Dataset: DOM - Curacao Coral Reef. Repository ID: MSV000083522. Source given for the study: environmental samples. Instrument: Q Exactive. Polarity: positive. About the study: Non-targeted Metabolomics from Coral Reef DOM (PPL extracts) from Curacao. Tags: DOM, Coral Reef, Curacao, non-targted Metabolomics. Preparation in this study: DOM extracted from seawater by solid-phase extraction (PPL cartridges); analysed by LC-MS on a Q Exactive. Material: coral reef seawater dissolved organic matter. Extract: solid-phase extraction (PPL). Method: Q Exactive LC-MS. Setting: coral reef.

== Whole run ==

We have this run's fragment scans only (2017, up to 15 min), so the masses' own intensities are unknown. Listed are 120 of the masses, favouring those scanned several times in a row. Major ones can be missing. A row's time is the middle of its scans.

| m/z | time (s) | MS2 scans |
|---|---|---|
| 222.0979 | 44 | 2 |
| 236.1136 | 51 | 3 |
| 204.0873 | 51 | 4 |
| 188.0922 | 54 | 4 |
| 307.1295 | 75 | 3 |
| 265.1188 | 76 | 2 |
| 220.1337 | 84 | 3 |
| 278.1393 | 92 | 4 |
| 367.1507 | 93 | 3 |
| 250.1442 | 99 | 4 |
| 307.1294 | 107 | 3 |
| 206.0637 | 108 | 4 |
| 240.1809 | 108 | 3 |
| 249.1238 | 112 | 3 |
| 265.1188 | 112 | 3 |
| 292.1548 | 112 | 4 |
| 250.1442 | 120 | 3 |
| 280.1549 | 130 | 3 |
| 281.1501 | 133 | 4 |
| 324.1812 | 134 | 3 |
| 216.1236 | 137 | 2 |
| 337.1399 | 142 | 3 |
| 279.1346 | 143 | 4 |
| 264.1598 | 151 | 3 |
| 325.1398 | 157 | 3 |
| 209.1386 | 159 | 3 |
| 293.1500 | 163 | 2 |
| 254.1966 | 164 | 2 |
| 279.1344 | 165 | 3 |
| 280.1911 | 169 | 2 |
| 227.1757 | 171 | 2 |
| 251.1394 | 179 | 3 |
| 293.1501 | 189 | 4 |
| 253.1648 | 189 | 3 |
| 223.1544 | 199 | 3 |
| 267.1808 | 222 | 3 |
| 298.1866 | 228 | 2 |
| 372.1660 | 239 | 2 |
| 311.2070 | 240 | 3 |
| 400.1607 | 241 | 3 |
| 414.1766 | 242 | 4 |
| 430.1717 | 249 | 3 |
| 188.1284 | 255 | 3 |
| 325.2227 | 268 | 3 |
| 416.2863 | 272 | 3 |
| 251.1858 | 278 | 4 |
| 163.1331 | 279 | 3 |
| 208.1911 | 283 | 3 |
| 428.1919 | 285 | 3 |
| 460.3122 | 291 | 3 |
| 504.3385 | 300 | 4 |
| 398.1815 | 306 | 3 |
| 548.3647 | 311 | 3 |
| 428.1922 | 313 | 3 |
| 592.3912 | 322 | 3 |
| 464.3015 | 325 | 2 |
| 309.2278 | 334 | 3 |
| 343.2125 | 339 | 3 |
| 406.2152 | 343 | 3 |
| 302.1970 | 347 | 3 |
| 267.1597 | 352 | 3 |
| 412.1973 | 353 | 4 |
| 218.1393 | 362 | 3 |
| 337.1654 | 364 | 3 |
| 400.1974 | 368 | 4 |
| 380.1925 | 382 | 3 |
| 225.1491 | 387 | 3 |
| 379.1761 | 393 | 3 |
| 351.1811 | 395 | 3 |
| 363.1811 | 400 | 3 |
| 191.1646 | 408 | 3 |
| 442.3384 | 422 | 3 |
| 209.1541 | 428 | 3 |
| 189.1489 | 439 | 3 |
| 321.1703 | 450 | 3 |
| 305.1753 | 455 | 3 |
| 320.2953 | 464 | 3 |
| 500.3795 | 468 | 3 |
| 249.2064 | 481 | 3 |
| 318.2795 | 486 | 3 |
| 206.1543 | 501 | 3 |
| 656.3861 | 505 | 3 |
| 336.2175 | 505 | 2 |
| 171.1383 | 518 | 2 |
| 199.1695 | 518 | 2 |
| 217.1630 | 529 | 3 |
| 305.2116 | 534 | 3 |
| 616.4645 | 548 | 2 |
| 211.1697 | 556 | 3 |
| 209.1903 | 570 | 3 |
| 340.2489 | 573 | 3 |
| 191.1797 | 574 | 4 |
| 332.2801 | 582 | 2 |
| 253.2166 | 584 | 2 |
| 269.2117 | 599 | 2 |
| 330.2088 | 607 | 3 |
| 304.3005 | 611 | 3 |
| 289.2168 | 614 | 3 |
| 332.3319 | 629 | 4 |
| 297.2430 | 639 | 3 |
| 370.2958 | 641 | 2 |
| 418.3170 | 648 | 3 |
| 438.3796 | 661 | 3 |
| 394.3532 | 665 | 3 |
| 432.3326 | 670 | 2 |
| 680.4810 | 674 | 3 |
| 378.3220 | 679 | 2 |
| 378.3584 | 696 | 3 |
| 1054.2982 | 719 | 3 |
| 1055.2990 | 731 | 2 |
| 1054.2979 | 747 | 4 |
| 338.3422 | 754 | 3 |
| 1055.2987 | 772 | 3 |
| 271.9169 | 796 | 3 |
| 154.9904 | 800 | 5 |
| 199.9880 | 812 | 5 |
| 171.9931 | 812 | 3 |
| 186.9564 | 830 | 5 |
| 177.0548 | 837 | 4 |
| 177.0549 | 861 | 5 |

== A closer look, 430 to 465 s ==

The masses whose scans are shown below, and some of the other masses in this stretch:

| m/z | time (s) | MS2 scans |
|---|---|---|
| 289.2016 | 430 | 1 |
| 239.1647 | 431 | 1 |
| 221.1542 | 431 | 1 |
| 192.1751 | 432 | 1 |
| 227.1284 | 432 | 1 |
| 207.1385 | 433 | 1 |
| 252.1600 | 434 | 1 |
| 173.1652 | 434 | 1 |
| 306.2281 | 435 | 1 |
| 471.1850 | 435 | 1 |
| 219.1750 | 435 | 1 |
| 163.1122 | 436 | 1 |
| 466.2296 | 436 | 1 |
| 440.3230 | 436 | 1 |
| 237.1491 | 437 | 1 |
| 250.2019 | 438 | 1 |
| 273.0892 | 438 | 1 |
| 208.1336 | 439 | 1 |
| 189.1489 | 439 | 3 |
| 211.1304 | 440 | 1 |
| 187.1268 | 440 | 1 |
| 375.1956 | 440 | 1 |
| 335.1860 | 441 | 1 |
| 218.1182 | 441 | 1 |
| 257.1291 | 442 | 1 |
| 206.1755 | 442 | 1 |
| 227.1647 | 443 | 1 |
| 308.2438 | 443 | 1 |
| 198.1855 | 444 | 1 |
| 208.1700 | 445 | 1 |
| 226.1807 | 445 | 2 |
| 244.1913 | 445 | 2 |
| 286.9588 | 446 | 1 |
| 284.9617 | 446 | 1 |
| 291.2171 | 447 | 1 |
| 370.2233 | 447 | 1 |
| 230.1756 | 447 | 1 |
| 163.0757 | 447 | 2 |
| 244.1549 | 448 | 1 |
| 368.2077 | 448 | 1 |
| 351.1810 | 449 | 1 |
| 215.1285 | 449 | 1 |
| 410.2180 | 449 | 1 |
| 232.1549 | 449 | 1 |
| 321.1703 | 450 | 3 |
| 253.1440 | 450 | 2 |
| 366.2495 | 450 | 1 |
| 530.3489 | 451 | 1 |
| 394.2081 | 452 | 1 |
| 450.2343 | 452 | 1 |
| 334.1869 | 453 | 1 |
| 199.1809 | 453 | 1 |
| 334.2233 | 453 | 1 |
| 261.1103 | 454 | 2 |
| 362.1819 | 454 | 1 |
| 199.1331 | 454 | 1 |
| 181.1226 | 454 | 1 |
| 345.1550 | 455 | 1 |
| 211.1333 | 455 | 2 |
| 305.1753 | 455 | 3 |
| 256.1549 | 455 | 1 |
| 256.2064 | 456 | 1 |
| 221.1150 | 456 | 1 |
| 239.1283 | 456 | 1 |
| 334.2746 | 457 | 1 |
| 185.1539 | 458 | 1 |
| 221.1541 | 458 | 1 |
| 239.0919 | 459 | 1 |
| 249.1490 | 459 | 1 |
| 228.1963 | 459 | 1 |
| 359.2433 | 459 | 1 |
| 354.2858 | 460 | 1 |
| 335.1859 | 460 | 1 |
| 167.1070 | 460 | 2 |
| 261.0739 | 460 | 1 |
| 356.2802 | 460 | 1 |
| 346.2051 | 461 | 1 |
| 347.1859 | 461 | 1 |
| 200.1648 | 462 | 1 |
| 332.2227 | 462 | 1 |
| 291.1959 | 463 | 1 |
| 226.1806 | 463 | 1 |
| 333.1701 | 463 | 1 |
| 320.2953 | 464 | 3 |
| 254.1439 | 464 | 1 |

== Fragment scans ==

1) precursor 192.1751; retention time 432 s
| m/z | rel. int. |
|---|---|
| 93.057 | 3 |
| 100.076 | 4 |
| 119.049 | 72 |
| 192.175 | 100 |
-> Best ion formula, uncertain: C13H22N+.

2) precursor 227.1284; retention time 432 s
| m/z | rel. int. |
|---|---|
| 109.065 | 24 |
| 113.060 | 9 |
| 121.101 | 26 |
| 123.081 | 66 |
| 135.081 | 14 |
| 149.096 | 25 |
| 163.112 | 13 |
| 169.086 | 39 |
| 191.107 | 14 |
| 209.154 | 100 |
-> Ion C12H19O4+, likely [M+H]+ of C12H18O4; structure open. Estimated probability 0.98.
Assigned peaks:
  109.065 C7H9O+
  113.060 C6H9O2+
  121.101 C9H13+
  123.081 C8H11O+
  135.081 C9H11O+ (C3H8O3 lost)
  149.096 C10H13O+ (C2H6O3 lost)
  163.112 C11H15O+ (CH2O2 + H2O lost)
  169.086 C9H13O3+ (C3H6O lost)
  191.107 C12H15O2+ (2 H2O lost)

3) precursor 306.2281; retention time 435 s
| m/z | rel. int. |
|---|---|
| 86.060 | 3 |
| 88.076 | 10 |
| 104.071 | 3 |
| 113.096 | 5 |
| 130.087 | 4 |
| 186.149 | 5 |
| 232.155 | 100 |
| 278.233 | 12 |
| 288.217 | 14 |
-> Ion C15H32NO5+, likely [M+H]+ of C15H31NO5; structure open. Estimated probability 0.96. Likely class: Organooxygen compounds.
Candidates for C15H31NO5 [M+H]+, with the chance of each:
  CCCCOCC(O)CN(C=O)CC(O)COCCCC (in silico), p=0.16
  none of these, p=0.84
Assigned peaks:
  88.076 C4H10NO+
  113.096 C7H13O+
  130.087 C6H12NO2+
  186.149 C10H20NO2+
  232.155 C11H22NO4+ (C4H10O lost)
  278.233 C14H32NO4+ (CO lost)
  288.217 C15H30NO4+ (H2O lost)

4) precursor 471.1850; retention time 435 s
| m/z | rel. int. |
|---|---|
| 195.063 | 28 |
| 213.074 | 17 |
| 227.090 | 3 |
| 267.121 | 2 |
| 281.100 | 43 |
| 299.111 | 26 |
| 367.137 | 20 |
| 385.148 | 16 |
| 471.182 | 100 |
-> [M+Na]+ of C20H32O11, probably CC(O)CC(=O)OC(C)CC(=O)OC(C)CC(=O)OC(C)CC(=O)OC(C)CC(=O)O. Estimated probability 0.78. Likely class: Carboxylic acids and derivatives.
Candidates for C20H32O11 [M+Na]+, with the chance of each:
  CC(O)CC(=O)OC(C)CC(=O)OC(C)CC(=O)OC(C)CC(=O)OC(C)CC(=O)O, p=0.78
  none of these, p=0.22
Assigned peaks:
  195.063 C8H12NaO4+
  213.074 C8H14NaO5+
  227.090 C9H16NaO5+
  267.121 C12H20NaO5+
  281.100 C12H18NaO6+
  299.111 C12H20NaO7+
  367.137 C16H24NaO8+
  385.148 C16H26NaO9+ (C4H6O2 lost)
  471.182 precursor

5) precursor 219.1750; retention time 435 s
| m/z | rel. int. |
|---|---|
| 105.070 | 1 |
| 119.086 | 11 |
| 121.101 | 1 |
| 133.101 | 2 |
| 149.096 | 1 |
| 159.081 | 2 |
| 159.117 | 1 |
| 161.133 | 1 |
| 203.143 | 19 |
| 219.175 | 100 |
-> Ion formula C15H23O+; adduct and structure open. Estimated probability 1.00. Likely class: Benzene and substituted derivatives.
Assigned peaks:
  105.070 C8H9+
  119.086 C9H11+
  121.101 C9H13+ (C6H10O lost)
  133.101 C10H13+ (C5H10O lost)
  149.096 C10H13O+ (C5H10 lost)
  159.117 C12H15+ (C3H8O lost)
  161.133 C12H17+ (C3H6O lost)
  203.143 C14H19O+ (CH4 lost)
  219.175 precursor

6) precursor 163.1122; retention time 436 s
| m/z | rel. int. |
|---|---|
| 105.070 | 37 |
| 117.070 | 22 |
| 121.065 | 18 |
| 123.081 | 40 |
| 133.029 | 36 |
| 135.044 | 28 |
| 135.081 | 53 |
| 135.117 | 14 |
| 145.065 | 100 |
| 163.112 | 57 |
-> Ion formula C11H15O+; adduct and structure open. Estimated probability 0.99.
Assigned peaks:
  105.070 C8H9+ (C3H6O lost)
  117.070 C9H9+ (C2H6O lost)
  121.065 C8H9O+ (C3H6 lost)
  123.081 C8H11O+ (C3H4 lost)
  135.081 C9H11O+ (C2H4 lost)
  135.117 C10H15+ (CO lost)
  163.112 precursor

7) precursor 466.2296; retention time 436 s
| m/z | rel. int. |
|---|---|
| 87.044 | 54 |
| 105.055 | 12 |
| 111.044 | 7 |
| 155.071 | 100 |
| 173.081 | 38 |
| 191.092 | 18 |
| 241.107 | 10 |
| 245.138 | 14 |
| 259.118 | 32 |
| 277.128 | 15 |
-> Appears at about the same time as scan 4, and together they fit one molecule, C20H32O11, as [M+Na]+ there and [M+NH4]+ here. [M+NH4]+ of C20H32O11, probably CC(O)CC(=O)OC(C)CC(=O)OC(C)CC(=O)OC(C)CC(=O)OC(C)CC(=O)O. Estimated probability 0.72. Likely class: Carboxylic acids and derivatives.
Candidates for C20H32O11 [M+NH4]+, with the chance of each:
  CC(O)CC(=O)OC(C)CC(=O)OC(C)CC(=O)OC(C)CC(=O)OC(C)CC(=O)O, p=0.72
  none of these, p=0.28
Assigned peaks:
  87.044 C4H7O2+
  105.055 C4H9O3+
  111.044 C6H7O2+
  155.071 C8H11O3+
  173.081 C8H13O4+
  191.092 C8H15O5+
  241.107 C12H17O5+
  245.138 C12H21O5+
  259.118 C12H19O6+
  277.128 C12H21O7+

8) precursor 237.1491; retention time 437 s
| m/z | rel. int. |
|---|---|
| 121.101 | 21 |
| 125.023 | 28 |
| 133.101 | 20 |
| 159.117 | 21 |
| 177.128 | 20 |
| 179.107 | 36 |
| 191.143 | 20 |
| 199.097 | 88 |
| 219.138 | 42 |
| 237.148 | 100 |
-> Ion formula C14H21O3+; adduct and structure open. Estimated probability 1.00.
Assigned peaks:
  121.101 C9H13+
  125.023 C6H5O3+
  133.101 C10H13+
  159.117 C12H15+ (C2H6O3 lost)
  177.128 C12H17O+ (C2H4O2 lost)
  179.107 C11H15O2+ (C3H6O lost)
  191.143 C13H19O+ (CH2O2 lost)
  219.138 C14H19O2+ (H2O lost)
  237.148 precursor

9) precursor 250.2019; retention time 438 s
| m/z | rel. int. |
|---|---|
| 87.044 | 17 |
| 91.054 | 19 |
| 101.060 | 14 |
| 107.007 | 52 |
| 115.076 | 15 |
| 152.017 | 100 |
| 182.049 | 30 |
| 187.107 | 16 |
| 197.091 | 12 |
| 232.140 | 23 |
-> Formula: undetermined. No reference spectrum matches.

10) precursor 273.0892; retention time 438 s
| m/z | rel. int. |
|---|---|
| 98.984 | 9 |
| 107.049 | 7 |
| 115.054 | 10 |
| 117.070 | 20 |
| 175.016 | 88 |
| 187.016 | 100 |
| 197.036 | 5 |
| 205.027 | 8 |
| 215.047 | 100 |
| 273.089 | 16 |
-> Best ion formula, uncertain: C14H18KO3+. Another ion of the same compound would help confirm this. Estimated probability 0.80.
Assigned peaks:
  98.984 C2H4KO2+
  107.049 C7H7O+
  115.054 C9H7+
  117.070 C9H9+
  175.016 C8H8KO2+ (C6H10O lost)
  187.016 C9H8KO2+ (C5H10O lost)
  197.036 C11H10KO+ (C3H8O2 lost)
  205.027 C9H10KO3+ (C5H8 lost)
  215.047 C11H12KO2+ (C3H6O lost)
  273.089 precursor

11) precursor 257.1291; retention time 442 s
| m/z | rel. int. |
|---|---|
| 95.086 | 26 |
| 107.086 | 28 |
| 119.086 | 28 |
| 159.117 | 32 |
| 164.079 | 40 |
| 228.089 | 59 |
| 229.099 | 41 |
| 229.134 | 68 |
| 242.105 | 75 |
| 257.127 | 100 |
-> Ion formula C15H17N2O2+; adduct and structure open. Estimated probability 1.00.
Assigned peaks:
  95.086 C7H11+
  107.086 C8H11+
  119.086 C9H11+
  159.117 C12H15+ (C3H2N2O2 lost)
  228.089 C13H12N2O2+•
  229.134 C14H17N2O+ (CO lost)
  242.105 C14H14N2O2+•
  257.127 precursor

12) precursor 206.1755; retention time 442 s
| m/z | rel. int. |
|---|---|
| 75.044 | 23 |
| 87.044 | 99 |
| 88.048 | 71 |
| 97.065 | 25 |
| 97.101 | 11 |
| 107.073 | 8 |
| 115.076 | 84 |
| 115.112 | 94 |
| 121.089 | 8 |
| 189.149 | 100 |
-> Ion C10H24NO3+, likely [M+NH4]+ of C10H20O3; structure open. Estimated probability 0.93.
Assigned peaks:
  75.044 C3H7O2+
  87.044 C4H7O2+
  97.065 C6H9O+
  97.101 C7H13+
  115.112 C7H15O+ (C3H9NO2 lost)
  189.149 C10H21O3+ (NH3 lost)

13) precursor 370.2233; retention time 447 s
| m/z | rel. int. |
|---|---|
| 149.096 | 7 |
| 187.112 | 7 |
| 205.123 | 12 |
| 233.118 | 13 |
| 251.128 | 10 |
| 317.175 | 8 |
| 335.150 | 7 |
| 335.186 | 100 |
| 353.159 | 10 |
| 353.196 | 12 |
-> Ion C19H32NO6+, likely [M+NH4]+ of C19H28O6; structure open. Estimated probability 0.97.
Assigned peaks:
  149.096 C10H13O+
  187.112 C13H15O+
  205.123 C13H17O2+
  251.128 C14H19O4+
  317.175 C19H25O4+ (2 H2O + NH3 lost)
  335.186 C19H27O5+ (H2O + NH3 lost)
  353.196 C19H29O6+ (NH3 lost)

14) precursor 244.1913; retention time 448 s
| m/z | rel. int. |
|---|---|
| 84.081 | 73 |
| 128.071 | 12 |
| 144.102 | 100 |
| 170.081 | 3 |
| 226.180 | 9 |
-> Ion formula C13H26NO3+; adduct and structure open. Estimated probability 0.99.
Assigned peaks:
  84.081 C5H10N+
  128.071 C6H10NO2+
  144.102 C7H14NO2+
  226.180 C13H24NO2+ (H2O lost)

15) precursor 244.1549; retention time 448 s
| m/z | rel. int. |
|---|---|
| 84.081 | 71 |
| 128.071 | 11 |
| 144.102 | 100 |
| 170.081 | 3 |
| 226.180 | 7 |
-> Icaridin acid, C12H21NO4, [M+H]+, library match (level 2). SMILES CCC(C)OC(=O)N1CCCCC1CC(=O)O.
Assigned peaks:
  84.081 C5H10N+ tetrahydropyridinium (piperidine type)
  128.071 C6H10NO2+
  144.102 C7H14NO2+
  170.081 C8H12NO3+ (C4H10O lost)

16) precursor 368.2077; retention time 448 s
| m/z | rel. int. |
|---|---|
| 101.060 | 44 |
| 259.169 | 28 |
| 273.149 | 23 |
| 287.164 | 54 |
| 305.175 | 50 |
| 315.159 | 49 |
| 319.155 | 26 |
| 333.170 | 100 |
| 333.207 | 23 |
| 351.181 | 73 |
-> Ion C19H30NO6+, likely [M+NH4]+ of C19H26O6; structure open. Estimated probability 0.98.
Assigned peaks:
  101.060 C5H9O2+
  259.169 C17H23O2+
  273.149 C17H21O3+
  287.164 C18H23O3+
  305.175 C18H25O4+ (CH5NO2 lost)
  315.159 C19H23O4+ (2 H2O + NH3 lost)
  319.155 C18H23O5+
  333.170 C19H25O5+ (H2O + NH3 lost)
  351.181 C19H27O6+ (NH3 lost)

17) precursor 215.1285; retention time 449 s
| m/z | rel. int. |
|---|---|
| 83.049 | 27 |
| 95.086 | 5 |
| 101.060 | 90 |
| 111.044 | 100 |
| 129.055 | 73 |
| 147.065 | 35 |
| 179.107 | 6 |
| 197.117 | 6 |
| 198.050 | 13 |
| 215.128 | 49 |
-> Ion formula C11H19O4+; adduct and structure open. Estimated probability 1.00.
Assigned peaks:
  83.049 C5H7O+
  95.086 C7H11+
  101.060 C5H9O2+
  111.044 C6H7O2+
  129.055 C6H9O3+ (C5H10O lost)
  147.065 C6H11O4+ (C5H8 lost)
  179.107 C11H15O2+ (2 H2O lost)
  197.117 C11H17O3+ (H2O lost)
  215.128 precursor

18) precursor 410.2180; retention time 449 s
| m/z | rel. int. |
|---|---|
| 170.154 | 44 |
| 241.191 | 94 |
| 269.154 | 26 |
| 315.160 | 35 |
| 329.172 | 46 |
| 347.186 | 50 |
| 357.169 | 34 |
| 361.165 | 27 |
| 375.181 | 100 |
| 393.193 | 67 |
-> Ion formula C21H32NO7+; adduct and structure open. Estimated probability 1.00.
Assigned peaks:
  170.154 C10H20NO+
  269.154 C18H21O2+
  315.160 C19H23O4+
  347.186 C20H27O5+ (CH5NO2 lost)
  357.169 C21H25O5+ (2 H2O + NH3 lost)
  361.165 C20H25O6+
  375.181 C21H27O6+ (H2O + NH3 lost)

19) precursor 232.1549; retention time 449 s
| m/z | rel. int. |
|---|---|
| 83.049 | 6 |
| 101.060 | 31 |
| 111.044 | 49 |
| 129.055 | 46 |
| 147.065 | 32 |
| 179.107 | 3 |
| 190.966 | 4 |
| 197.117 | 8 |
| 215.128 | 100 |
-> Ion formula C11H22NO4+; adduct and structure open. Estimated probability 1.00.
Assigned peaks:
  83.049 C5H7O+
  101.060 C5H9O2+
  111.044 C6H7O2+
  129.055 C6H9O3+
  147.065 C6H11O4+ (C5H11N lost)
  197.117 C11H17O3+ (H2O + NH3 lost)
  215.128 C11H19O4+ (NH3 lost)

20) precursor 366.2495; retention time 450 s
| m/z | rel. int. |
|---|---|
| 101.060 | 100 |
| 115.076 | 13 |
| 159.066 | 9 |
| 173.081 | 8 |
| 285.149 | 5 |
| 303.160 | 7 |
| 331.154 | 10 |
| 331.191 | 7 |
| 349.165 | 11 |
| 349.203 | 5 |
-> Small ions: 159.066 C7H11O4+, 115.076 C6H11O2+, 101.060 C5H9O2+. Formula candidates: C17H36NO7+ 0.34. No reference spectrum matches.

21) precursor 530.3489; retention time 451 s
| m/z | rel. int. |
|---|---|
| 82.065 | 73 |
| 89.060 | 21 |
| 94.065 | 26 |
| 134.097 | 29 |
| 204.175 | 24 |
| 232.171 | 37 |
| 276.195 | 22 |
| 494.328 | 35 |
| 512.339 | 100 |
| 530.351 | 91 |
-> Ion formula C31H48NO6+; adduct and structure open. Estimated probability 0.99.
Assigned peaks:
  82.065 C5H8N+
  94.065 C6H8N+
  134.097 C9H12N+
  204.175 C14H22N+
  276.195 C17H26NO2+
  494.328 C31H44NO4+ (2 H2O lost)
  512.339 C31H46NO5+ (H2O lost)
  530.351 precursor

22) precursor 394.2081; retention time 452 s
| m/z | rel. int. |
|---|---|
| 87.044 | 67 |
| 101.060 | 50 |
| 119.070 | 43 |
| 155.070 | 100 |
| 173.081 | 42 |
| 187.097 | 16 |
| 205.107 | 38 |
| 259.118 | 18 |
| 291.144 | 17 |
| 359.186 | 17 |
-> Ion C17H32NO9+, likely [M+NH4]+ of C17H28O9; structure open. Estimated probability 0.99. Likely class: Carboxylic acids and derivatives.
Assigned peaks:
  87.044 C4H7O2+
  101.060 C5H9O2+
  119.070 C5H11O3+
  155.070 C8H11O3+
  173.081 C8H13O4+
  187.097 C9H15O4+
  205.107 C9H17O5+
  259.118 C12H19O6+
  291.144 C13H23O7+

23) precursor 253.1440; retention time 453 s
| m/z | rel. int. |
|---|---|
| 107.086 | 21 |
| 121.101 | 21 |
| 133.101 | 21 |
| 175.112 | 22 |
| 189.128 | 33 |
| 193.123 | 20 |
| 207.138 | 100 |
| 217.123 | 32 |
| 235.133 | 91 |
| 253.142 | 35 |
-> Ion C14H21O4+, likely [M+H]+ of C14H20O4; structure open. Estimated probability 0.95.
Assigned peaks:
  107.086 C8H11+
  121.101 C9H13+
  133.101 C10H13+
  175.112 C12H15O+ (C2H6O3 lost)
  189.128 C13H17O+ (CH2O2 + H2O lost)
  193.123 C12H17O2+ (C2H4O2 lost)
  207.138 C13H19O2+ (CH2O2 lost)
  217.123 C14H17O2+ (2 H2O lost)
  235.133 C14H19O3+ (H2O lost)
  253.142 precursor

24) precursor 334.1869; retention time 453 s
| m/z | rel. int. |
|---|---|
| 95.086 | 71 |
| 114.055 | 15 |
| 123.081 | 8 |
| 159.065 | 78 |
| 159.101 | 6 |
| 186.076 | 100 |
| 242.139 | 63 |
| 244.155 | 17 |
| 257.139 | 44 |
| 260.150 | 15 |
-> Ion formula C15H28NO7+; adduct and structure open. Estimated probability 0.98.
Assigned peaks:
  95.086 C7H11+
  123.081 C8H11O+
  159.065 C7H11O4+
  159.101 C8H15O3+
  186.076 C8H12NO4+
  242.139 C12H20NO4+ (C3H8O3 lost)
  244.155 C12H22NO4+ (C3H6O3 lost)
  257.139 C13H21O5+ (C2H7NO2 lost)
  260.150 C12H22NO5+ (C3H6O2 lost)

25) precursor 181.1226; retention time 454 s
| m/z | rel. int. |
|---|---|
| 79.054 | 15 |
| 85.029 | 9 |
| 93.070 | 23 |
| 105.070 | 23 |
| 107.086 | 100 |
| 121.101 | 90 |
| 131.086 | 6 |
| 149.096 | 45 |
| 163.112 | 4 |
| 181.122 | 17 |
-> Ion formula C11H17O2+; adduct and structure open. Estimated probability 1.00.
Assigned peaks:
  79.054 C6H7+
  85.029 C4H5O2+ (C7H12 lost)
  93.070 C7H9+ (C4H8O2 lost)
  105.070 C8H9+ (C3H8O2 lost)
  107.086 C8H11+ (C3H6O2 lost)
  121.101 C9H13+ (C2H4O2 lost)
  131.086 C10H11+
  149.096 C10H13O+ (CH4O lost)
  181.122 precursor

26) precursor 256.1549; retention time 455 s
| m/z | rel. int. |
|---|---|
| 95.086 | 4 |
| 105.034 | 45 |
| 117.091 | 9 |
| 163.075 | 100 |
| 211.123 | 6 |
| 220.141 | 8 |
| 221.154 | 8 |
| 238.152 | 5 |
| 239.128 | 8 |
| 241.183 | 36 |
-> Ion C13H22NO4+, likely [M+NH4]+ of C13H18O4; structure open. Estimated probability 0.93. Likely class: Benzene and substituted derivatives.
Candidates for C13H18O4 [M+NH4]+, with the chance of each:
  1-(2-hydroxypropoxy)propan-2-yl benzoate, CC(O)COCC(C)OC(=O)c1ccccc1, p=0.08
  2-(2-hydroxypropoxy)propyl benzoate, CC(O)COC(C)COC(=O)c1ccccc1, p=0.05
  3-(3-hydroxypropoxy)propyl benzoate, O=C(OCCCOCCCO)c1ccccc1, p=0.04
  none of these, p=0.83
Assigned peaks:
  95.086 C7H11+
  105.034 C7H5O+
  117.091 C6H13O2+
  163.075 C10H11O2+
  239.128 C13H19O4+ (NH3 lost)

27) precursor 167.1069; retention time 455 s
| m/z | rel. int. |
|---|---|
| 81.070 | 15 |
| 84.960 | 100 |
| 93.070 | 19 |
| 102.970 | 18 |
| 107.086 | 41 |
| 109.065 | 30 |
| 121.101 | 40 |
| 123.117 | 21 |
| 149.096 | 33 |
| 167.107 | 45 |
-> Ion formula C10H15O2+; adduct and structure open. Estimated probability 1.00.
Assigned peaks:
  81.070 C6H9+ (C4H6O2 lost)
  93.070 C7H9+ (C3H6O2 lost)
  107.086 C8H11+ (C2H4O2 lost)
  109.065 C7H9O+ (C3H6O lost)
  121.101 C9H13+ (CH2O2 lost)
  123.117 C9H15+ (CO2 lost)
  149.096 C10H13O+ (H2O lost)
  167.107 precursor

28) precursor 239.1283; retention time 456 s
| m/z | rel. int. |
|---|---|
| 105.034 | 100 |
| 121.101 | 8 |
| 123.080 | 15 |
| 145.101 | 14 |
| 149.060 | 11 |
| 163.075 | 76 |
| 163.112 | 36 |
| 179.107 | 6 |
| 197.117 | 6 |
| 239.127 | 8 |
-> Appears at about the same time as scan 26, and together they fit one molecule, C13H18O4, as [M+NH4]+ there and [M+H]+ here. That would make the ion C13H19O4+.
Assigned peaks:
  105.034 C7H5O+
  121.101 C9H13+
  123.080 C8H11O+
  145.101 C11H13+ (C2H6O4 lost)
  149.060 C9H9O2+ (C4H10O2 lost)
  163.075 C10H11O2+ (C3H8O2 lost)
  163.112 C11H15O+ (C2H4O3 lost)
  179.107 C11H15O2+ (C2H4O2 lost)
  197.117 C11H17O3+ (C2H2O lost)
  239.127 precursor

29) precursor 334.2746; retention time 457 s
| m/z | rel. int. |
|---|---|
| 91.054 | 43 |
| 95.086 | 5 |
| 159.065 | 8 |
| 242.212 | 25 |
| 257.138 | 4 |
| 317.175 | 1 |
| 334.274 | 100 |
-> Ion C21H36NO2+, likely [M]+ of C21H36NO2; structure open. Estimated probability 0.91.
Candidates for C21H36NO2 [M]+, with the chance of each:
  C[N+](C)(CCCCCCCCCCCC(=O)O)Cc1ccccc1 (in silico), p=0.19
  benzyl-(2-decoxy-2-oxoethyl)-dimethylazanium, CCCCCCCCCCOC(=O)C[N+](C)(C)Cc1ccccc1, p=0.05
  none of these, p=0.76
Assigned peaks:
  91.054 C7H7+
  95.086 C7H11+
  242.212 C14H28NO2+ (C7H8 lost)
  334.274 precursor

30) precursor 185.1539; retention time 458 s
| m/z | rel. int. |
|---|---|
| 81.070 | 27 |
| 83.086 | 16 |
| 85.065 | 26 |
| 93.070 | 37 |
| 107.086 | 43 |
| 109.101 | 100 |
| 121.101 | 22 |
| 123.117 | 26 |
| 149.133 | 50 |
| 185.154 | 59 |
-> Ion C11H21O2+, likely [M+H]+ of C11H20O2; structure open. Estimated probability 0.90.
Assigned peaks:
  81.070 C6H9+
  83.086 C6H11+
  85.065 C5H9O+
  93.070 C7H9+
  107.086 C8H11+
  109.101 C8H13+ (C3H8O2 lost)
  121.101 C9H13+
  123.117 C9H15+ (C2H6O2 lost)
  149.133 C11H17+ (2 H2O lost)
  185.154 precursor

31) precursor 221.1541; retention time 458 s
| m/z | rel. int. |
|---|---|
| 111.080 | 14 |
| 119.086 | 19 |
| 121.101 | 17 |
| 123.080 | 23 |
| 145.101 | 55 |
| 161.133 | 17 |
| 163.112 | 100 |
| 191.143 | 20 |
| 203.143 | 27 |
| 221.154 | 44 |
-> Ion formula C14H21O2+; adduct and structure open. Estimated probability 1.00.
Assigned peaks:
  111.080 C7H11O+
  119.086 C9H11+
  121.101 C9H13+
  123.080 C8H11O+ (C6H10O lost)
  145.101 C11H13+ (C3H8O2 lost)
  161.133 C12H17+ (C2H4O2 lost)
  163.112 C11H15O+ (C3H6O lost)
  191.143 C13H19O+ (CH2O lost)
  203.143 C14H19O+ (H2O lost)
  221.154 precursor

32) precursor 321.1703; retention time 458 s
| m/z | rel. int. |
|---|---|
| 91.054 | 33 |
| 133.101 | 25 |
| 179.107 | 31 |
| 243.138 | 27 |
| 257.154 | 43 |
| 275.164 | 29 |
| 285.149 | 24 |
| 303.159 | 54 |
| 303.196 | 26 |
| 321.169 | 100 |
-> Ion formula C18H25O5+; adduct and structure open. Estimated probability 1.00.
Assigned peaks:
  91.054 C7H7+
  133.101 C10H13+
  179.107 C11H15O2+
  243.138 C16H19O2+ (C2H6O3 lost)
  257.154 C17H21O2+ (CH2O2 + H2O lost)
  275.164 C17H23O3+ (CH2O2 lost)
  285.149 C18H21O3+ (2 H2O lost)
  303.159 C18H23O4+ (H2O lost)
  321.169 precursor

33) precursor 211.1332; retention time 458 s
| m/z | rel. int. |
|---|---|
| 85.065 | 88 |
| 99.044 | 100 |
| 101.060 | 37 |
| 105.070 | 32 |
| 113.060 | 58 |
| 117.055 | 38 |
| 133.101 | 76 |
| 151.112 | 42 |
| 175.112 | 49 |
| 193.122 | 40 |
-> Ion formula C12H19O3+; adduct and structure open. Estimated probability 1.00.
Assigned peaks:
  85.065 C5H9O+
  99.044 C5H7O2+
  101.060 C5H9O2+
  105.070 C8H9+
  113.060 C6H9O2+ (C6H10O lost)
  117.055 C5H9O3+ (C7H10 lost)
  133.101 C10H13+ (C2H6O3 lost)
  151.112 C10H15O+ (C2H4O2 lost)
  175.112 C12H15O+ (2 H2O lost)
  193.122 C12H17O2+ (H2O lost)

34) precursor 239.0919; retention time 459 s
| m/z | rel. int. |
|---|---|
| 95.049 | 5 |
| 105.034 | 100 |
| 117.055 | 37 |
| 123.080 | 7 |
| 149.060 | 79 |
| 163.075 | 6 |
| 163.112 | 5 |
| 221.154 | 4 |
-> Ion C12H15O5+, likely [M+H]+ of C12H14O5; structure open. Estimated probability 0.99. Likely class: Benzene and substituted derivatives.
Assigned peaks:
  95.049 C6H7O+
  105.034 C7H5O+
  117.055 C5H9O3+
  123.080 C8H11O+
  149.060 C9H9O2+ (C3H6O3 lost)
  163.075 C10H11O2+ (C2H4O3 lost)

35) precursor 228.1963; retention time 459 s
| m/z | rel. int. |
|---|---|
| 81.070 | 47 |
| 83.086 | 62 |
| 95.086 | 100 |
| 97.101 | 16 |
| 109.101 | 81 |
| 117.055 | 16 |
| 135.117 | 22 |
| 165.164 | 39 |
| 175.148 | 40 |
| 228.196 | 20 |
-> Ion formula C13H26NO2+; adduct and structure open. Estimated probability 1.00.
Assigned peaks:
  81.070 C6H9+
  83.086 C6H11+
  95.086 C7H11+
  97.101 C7H13+
  109.101 C8H13+
  135.117 C10H15+
  165.164 C12H21+ (CH5NO2 lost)
  175.148 C13H19+ (2 H2O + NH3 lost)
  228.196 precursor

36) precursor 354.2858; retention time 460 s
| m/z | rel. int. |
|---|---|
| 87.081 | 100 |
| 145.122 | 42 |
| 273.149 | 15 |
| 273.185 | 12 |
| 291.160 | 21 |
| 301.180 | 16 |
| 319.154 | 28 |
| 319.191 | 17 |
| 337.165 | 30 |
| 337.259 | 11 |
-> Ion C17H40NO6+, likely [M+NH4]+ of C17H36O6; structure open. Estimated probability 0.79. Likely class: Organooxygen compounds.
Candidates for C17H36O6 [M+NH4]+, with the chance of each:
  CCOCC(C)OCC(C)OCC(C)OCC(C)OCC(C)O, p=0.22
  CCOC(C)COC(C)COC(C)COC(C)COC(C)CO, p=0.04
  none of these, p=0.74
Assigned peaks:
  87.081 C5H11O+
  145.122 C8H17O2+
  337.259 C17H37O6+ (NH3 lost)

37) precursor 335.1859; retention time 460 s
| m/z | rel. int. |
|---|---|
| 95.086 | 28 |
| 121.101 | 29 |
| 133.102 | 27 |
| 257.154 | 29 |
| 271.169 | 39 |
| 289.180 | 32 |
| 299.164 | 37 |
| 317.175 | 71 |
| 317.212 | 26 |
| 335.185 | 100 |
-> Ion formula C19H27O5+; adduct and structure open. Estimated probability 1.00.
Assigned peaks:
  95.086 C7H11+
  121.101 C9H13+
  133.102 C10H13+
  257.154 C17H21O2+ (C2H6O3 lost)
  271.169 C18H23O2+ (CH2O2 + H2O lost)
  289.180 C18H25O3+ (CH2O2 lost)
  299.164 C19H23O3+ (2 H2O lost)
  317.175 C19H25O4+ (H2O lost)
  335.185 precursor

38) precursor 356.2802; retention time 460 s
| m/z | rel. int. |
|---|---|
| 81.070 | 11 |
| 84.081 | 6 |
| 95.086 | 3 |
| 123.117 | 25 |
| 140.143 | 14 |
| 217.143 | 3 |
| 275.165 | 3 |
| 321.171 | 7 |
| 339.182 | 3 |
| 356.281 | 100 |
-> Ion C20H38NO4+, likely [M+H]+ of C20H37NO4; structure open. Estimated probability 0.97. Likely class: Fatty Acyls.
Assigned peaks:
  81.070 C6H9+
  84.081 C5H10N+
  95.086 C7H11+
  123.117 C9H15+
  140.143 C9H18N+
  356.281 precursor

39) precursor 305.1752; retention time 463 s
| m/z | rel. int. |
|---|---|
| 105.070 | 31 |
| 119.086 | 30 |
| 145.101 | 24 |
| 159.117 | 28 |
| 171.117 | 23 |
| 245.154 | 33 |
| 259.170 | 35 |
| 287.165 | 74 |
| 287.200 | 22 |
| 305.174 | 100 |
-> Ion formula C18H25O4+; adduct and structure open. Estimated probability 0.99.
Candidates for C18H24O4 [M+H]+, with the chance of each:
  C=C1CCC(C2CC(=O)OC2=O)C(=O)CCC2C1CC2(C)C, p=0.15
  none of these, p=0.85
Assigned peaks:
  105.070 C8H9+
  119.086 C9H11+
  145.101 C11H13+
  159.117 C12H15+
  171.117 C13H15+
  245.154 C16H21O2+ (C2H4O2 lost)
  259.170 C17H23O2+ (CH2O2 lost)
  287.165 C18H23O3+ (H2O lost)
  305.174 precursor

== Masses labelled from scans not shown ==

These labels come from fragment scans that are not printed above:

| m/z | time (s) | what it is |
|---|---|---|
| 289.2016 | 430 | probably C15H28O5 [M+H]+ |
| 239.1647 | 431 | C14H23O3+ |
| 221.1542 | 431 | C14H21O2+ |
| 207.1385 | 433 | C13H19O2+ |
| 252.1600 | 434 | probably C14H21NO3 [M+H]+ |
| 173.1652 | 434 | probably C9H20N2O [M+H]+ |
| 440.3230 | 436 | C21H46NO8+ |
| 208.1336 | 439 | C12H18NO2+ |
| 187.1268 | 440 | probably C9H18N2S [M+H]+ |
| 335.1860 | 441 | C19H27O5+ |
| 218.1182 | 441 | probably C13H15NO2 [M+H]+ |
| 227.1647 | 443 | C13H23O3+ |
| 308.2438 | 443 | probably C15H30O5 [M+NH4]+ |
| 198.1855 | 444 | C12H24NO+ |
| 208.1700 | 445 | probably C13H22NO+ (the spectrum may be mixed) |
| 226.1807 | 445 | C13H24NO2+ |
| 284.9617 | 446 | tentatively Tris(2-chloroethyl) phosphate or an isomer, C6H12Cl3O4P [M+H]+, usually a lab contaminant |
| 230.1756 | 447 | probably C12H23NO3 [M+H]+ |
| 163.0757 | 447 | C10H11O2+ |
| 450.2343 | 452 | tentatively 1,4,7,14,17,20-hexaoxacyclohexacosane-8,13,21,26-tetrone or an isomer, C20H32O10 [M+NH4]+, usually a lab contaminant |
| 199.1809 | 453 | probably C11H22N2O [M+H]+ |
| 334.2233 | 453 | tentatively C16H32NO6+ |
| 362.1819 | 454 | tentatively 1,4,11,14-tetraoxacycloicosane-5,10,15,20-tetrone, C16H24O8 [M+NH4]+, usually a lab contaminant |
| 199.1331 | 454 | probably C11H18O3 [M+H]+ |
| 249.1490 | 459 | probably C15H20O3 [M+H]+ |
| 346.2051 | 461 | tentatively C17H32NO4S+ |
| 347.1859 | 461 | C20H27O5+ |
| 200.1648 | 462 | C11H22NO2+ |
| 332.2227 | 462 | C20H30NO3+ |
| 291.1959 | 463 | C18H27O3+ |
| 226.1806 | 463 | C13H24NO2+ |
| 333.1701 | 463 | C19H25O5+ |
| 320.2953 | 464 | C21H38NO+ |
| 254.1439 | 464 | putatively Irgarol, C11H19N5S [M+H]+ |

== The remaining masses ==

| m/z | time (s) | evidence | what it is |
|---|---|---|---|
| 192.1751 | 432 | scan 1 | tentatively C13H22N+ |
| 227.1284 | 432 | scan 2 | probably C12H18O4 [M+H]+ |
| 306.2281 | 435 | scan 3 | probably C15H31NO5 [M+H]+ |
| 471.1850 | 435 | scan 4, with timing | probably [M+Na]+ of the molecule that gives 466.2296 (C20H32O11) |
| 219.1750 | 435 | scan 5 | C15H23O+ |
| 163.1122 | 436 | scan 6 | C11H15O+ |
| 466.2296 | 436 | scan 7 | likely CC(O)CC(=O)OC(C)CC(=O)OC(C)CC(=O)OC(C)CC(=O)OC(C)CC(=O)O, C20H32O11 [M+NH4]+ |
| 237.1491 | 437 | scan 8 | C14H21O3+ |
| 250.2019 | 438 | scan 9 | not assigned |
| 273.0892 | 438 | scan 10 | tentatively C14H18KO3+ |
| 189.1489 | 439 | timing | probably [M+H]+ of the molecule that gives 206.1755 (C10H20O3) |
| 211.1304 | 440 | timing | probably [M+Na]+ of the molecule that gives 206.1755 (C10H20O3) |
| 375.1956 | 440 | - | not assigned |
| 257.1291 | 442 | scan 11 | C15H17N2O2+ |
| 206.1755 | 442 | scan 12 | probably C10H20O3 [M+NH4]+ |
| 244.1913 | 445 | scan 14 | C13H26NO3+ |
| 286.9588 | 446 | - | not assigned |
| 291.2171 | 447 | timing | probably [M+H]+ of the molecule that gives 308.2438 (C15H30O5) |
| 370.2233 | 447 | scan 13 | probably C19H28O6 [M+NH4]+ |
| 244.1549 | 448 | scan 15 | putatively Icaridin acid, C12H21NO4 [M+H]+ |
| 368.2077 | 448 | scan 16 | probably C19H26O6 [M+NH4]+ |
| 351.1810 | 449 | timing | probably [M+H]+ of the molecule that gives 368.2077 (C19H26O6) |
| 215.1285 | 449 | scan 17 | C11H19O4+ |
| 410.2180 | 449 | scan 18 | C21H32NO7+ |
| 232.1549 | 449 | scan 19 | C11H22NO4+ |
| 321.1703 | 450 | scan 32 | C18H25O5+ |
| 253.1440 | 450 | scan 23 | probably C14H20O4 [M+H]+ |
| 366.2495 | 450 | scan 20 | not assigned |
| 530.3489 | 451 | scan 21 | C31H48NO6+ |
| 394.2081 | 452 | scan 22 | probably C17H28O9 [M+NH4]+ |
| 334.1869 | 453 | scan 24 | C15H28NO7+ |
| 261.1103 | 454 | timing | probably [M+Na]+ of the molecule that gives 256.1549 (C13H18O4) |
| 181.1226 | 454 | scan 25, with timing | probably [M+H-H2O]+ of the molecule that gives 199.1331 (C11H18O3) |
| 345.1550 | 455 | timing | probably [M+H]+ of the molecule that gives 362.1819 (C16H24O8), usually a lab contaminant |
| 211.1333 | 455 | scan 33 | C12H19O3+ |
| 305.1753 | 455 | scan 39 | C18H25O4+ |
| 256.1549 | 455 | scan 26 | probably C13H18O4 [M+NH4]+ |
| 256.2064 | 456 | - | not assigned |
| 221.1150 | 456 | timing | probably [M+Na]+ of the molecule that gives 199.1331 (C11H18O3) |
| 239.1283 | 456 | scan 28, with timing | probably [M+H]+ of the molecule that gives 256.1549 (C13H18O4) |
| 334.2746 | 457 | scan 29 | probably C21H36NO2 [M]+ |
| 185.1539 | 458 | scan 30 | probably C11H20O2 [M+H]+ |
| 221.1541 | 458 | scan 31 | C14H21O2+ |
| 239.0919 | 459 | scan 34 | probably C12H14O5 [M+H]+ |
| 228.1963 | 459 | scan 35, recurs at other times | C13H26NO2+ (perhaps background, or a peak's tail) |
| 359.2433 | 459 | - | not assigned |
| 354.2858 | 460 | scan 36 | probably C17H36O6 [M+NH4]+ |
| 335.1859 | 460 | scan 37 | C19H27O5+ |
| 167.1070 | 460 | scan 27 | C10H15O2+ |
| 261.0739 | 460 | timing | probably [M+Na]+ of the molecule that gives 239.0919 (C12H14O5) |
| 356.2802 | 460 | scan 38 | probably C20H37NO4 [M+H]+ |

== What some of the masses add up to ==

- At 436 s, 2 masses probably come from one molecule, likely CC(O)CC(=O)OC(C)CC(=O)OC(C)CC(=O)OC(C)CC(=O)OC(C)CC(=O)O (C20H32O11): 466.2296 [M+NH4]+ and 471.1850 [M+Na]+.
- At 442 s, 3 masses probably come from one molecule, C10H20O3: 206.1755 [M+NH4]+, 189.1489 [M+H]+ and 211.1304 [M+Na]+.
- At 443 s, 2 masses probably come from one molecule, C15H30O5: 308.2438 [M+NH4]+ and 291.2171 [M+H]+.
- At 448 s, 2 masses probably come from one molecule, C19H26O6: 368.2077 [M+NH4]+ and 351.1810 [M+H]+.
- At 454 s, 2 masses probably come from one molecule, tentatively 1,4,11,14-tetraoxacycloicosane-5,10,15,20-tetrone (C16H24O8), usually a lab contaminant: 362.1819 [M+NH4]+ and 345.1550 [M+H]+.
- At 454 s, 3 masses probably come from one molecule, C11H18O3: 199.1331 [M+H]+, 221.1150 [M+Na]+ and 181.1226 [M+H-H2O]+.
- At 455 s, 3 masses probably come from one molecule, C13H18O4: 256.1549 [M+NH4]+, 239.1283 [M+H]+ and 261.1103 [M+Na]+.
- At 459 s, 2 masses probably come from one molecule, C12H14O5: 239.0919 [M+H]+ and 261.0739 [M+Na]+.